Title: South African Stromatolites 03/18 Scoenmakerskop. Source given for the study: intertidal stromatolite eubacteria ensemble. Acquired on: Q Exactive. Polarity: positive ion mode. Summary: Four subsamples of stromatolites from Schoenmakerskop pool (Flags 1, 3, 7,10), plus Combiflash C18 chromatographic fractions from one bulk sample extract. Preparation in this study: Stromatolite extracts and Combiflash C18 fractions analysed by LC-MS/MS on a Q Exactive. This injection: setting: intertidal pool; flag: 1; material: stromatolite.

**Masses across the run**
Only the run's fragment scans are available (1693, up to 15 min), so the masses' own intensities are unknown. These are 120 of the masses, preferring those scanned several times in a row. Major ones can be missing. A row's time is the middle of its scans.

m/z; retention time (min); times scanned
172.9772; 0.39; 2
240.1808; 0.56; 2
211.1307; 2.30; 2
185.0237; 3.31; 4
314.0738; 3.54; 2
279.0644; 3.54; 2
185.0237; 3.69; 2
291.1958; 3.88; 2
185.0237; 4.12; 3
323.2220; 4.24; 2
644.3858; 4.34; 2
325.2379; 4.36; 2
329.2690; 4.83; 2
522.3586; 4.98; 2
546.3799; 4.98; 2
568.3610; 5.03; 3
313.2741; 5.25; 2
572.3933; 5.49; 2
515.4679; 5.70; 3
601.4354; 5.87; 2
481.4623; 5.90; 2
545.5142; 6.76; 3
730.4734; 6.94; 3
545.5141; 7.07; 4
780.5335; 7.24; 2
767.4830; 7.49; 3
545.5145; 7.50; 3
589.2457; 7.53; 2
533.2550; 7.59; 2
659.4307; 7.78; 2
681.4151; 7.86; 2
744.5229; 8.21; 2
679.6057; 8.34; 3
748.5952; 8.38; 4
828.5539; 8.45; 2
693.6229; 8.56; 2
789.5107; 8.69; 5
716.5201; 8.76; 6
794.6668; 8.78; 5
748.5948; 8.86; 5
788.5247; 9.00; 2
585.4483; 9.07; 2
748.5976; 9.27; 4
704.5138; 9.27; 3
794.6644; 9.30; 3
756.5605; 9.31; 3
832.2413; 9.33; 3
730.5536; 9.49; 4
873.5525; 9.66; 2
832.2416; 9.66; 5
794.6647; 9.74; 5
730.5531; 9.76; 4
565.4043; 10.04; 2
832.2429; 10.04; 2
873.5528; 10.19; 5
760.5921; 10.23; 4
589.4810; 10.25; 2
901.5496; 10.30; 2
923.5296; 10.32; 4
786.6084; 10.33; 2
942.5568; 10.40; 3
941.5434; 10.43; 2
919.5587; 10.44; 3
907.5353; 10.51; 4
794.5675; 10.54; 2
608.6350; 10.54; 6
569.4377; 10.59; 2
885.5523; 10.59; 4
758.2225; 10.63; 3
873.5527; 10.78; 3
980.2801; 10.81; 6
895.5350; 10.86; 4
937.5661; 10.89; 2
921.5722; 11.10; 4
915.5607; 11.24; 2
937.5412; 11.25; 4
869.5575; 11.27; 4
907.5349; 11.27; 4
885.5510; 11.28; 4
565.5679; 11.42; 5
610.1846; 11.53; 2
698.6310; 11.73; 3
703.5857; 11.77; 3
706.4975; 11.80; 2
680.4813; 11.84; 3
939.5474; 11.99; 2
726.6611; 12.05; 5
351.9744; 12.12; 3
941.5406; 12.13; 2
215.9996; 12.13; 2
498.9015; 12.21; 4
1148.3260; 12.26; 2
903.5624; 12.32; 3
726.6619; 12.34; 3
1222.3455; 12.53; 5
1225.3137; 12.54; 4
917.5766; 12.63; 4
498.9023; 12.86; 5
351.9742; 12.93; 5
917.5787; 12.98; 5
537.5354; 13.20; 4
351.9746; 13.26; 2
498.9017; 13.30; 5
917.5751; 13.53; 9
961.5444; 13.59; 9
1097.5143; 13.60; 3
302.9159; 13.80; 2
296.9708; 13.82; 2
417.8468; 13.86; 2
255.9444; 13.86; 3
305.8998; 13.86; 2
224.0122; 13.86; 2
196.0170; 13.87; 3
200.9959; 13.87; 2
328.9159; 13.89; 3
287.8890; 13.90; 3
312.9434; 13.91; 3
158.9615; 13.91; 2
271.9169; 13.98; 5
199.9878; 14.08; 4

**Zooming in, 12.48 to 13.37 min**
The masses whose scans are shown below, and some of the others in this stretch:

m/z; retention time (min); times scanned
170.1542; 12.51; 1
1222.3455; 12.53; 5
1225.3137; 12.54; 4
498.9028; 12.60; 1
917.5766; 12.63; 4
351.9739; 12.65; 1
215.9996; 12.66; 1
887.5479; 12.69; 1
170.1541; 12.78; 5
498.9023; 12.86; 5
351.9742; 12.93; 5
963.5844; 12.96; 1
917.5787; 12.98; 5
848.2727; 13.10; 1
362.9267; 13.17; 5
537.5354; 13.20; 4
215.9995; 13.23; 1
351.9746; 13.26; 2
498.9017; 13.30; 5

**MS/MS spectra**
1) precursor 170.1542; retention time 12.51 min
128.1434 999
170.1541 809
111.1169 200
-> Likely formula C10H19NO ([M+H]+, ion C10H20NO+).
Peak formulas, by exact mass:
- m/z 111.1169 C8H15+ (C2H5NO lost)
- m/z 128.1434 C8H18N+ (C2H2O lost)
- m/z 170.1541 C10H20NO+ precursor

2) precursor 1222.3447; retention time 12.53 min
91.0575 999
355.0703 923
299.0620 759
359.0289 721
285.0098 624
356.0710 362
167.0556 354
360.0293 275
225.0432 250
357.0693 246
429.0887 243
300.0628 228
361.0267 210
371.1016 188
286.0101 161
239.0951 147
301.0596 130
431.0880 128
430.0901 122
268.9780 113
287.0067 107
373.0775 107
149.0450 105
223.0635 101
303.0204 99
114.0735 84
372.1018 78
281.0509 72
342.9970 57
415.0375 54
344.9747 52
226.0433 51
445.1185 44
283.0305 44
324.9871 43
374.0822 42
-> Reads as siloxane background ion.

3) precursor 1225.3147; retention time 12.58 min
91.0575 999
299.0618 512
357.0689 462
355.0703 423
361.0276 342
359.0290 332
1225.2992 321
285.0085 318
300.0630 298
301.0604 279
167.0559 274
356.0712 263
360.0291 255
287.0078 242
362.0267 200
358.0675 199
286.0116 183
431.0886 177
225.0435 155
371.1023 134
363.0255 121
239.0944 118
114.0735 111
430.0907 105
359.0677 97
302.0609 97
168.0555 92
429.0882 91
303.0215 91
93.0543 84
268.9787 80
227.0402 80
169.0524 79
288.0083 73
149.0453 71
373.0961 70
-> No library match. Formula: undetermined. Fragments with one fitting formula: 168.0555 C10H6N3+, 93.0543 C3H9O3+.

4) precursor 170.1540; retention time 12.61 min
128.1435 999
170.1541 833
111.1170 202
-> Likely formula C10H19NO ([M+H]+, ion C10H20NO+).
Peak formulas, by exact mass:
- m/z 111.1170 C8H15+ (C2H5NO lost)
- m/z 128.1435 C8H18N+ (C2H2O lost)
- m/z 170.1541 C10H20NO+ precursor

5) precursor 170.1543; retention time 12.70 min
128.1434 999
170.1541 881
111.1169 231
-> Likely formula C10H19NO ([M+H]+, ion C10H20NO+).
Peak formulas, by exact mass:
- m/z 111.1169 C8H15+ (C2H5NO lost)
- m/z 128.1434 C8H18N+ (C2H2O lost)
- m/z 170.1541 C10H20NO+ precursor

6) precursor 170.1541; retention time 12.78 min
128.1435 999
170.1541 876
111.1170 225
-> Likely formula C10H19NO ([M+H]+, ion C10H20NO+).
Peak formulas, by exact mass:
- m/z 111.1170 C8H15+ (C2H5NO lost)
- m/z 128.1435 C8H18N+ (C2H2O lost)
- m/z 170.1541 C10H20NO+ precursor

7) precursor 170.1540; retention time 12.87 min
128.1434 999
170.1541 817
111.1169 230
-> Likely formula C10H19NO ([M+H]+, ion C10H20NO+).
Peak formulas, by exact mass:
- m/z 111.1169 C8H15+ (C2H5NO lost)
- m/z 128.1434 C8H18N+ (C2H2O lost)
- m/z 170.1541 C10H20NO+ precursor

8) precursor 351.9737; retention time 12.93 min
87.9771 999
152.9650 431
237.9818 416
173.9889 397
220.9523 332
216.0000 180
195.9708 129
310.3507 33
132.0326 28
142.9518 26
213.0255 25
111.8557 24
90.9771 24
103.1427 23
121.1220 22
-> Reads as inorganic or metal-containing ion.

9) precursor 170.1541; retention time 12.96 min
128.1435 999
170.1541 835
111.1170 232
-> Likely formula C10H19NO ([M+H]+, ion C10H20NO+).
Peak formulas, by exact mass:
- m/z 111.1170 C8H15+ (C2H5NO lost)
- m/z 128.1435 C8H18N+ (C2H2O lost)
- m/z 170.1541 C10H20NO+ precursor

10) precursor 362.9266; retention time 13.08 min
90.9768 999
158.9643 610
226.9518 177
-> Reads as salt cluster ion.

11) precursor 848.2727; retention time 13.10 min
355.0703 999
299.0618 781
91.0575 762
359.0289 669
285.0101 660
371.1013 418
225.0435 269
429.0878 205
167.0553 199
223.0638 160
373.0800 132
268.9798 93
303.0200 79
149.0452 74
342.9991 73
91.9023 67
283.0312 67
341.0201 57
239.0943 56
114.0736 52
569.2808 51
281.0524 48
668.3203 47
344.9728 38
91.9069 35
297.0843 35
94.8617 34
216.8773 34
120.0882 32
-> Reads as siloxane background ion.

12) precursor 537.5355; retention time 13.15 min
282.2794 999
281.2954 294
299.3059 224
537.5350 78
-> Likely N-[2-(hexadecanoylamino)ethyl]hexadecanamide, CCCCCCCCCCCCCCCC(=O)NCCNC(=O)CCCCCCCCCCCCCCC or a close isomer (C34H68N2O2, [M+H]+). Class: Fatty Acyls.
Peak formulas, by exact mass:
- m/z 281.2954 C18H37N2+
- m/z 282.2794 C18H36NO+
- m/z 299.3059 C18H39N2O+
- m/z 537.5350 C34H69N2O2+ precursor

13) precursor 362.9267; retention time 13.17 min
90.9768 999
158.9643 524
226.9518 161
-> Reads as salt cluster ion.

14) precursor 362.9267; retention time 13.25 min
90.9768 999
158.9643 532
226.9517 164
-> Reads as salt cluster ion.

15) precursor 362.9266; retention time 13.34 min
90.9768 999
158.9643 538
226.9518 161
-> Reads as salt cluster ion.

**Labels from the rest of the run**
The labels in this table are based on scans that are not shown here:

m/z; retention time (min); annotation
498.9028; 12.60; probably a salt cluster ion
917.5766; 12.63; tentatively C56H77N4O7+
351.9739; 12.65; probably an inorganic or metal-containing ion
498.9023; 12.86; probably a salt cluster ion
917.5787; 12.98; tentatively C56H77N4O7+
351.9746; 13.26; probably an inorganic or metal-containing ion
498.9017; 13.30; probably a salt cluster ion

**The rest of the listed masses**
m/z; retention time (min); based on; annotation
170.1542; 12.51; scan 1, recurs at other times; probably C10H19NO [M+H]+ (perhaps background, or a peak's tail)
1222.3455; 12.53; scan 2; probably a siloxane background ion
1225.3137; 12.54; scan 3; unassigned
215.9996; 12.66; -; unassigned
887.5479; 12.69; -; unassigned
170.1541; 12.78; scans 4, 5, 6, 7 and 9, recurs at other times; probably C10H19NO [M+H]+ (perhaps background, or a peak's tail)
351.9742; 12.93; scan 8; probably an inorganic or metal-containing ion
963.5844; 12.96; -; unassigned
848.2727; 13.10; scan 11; probably a siloxane background ion
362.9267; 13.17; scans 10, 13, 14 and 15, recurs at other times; probably a salt cluster ion (perhaps background, or a peak's tail)
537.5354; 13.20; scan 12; likely N-[2-(hexadecanoylamino)ethyl]hexadecanamide or an isomer, C34H68N2O2 [M+H]+, usually a lab contaminant
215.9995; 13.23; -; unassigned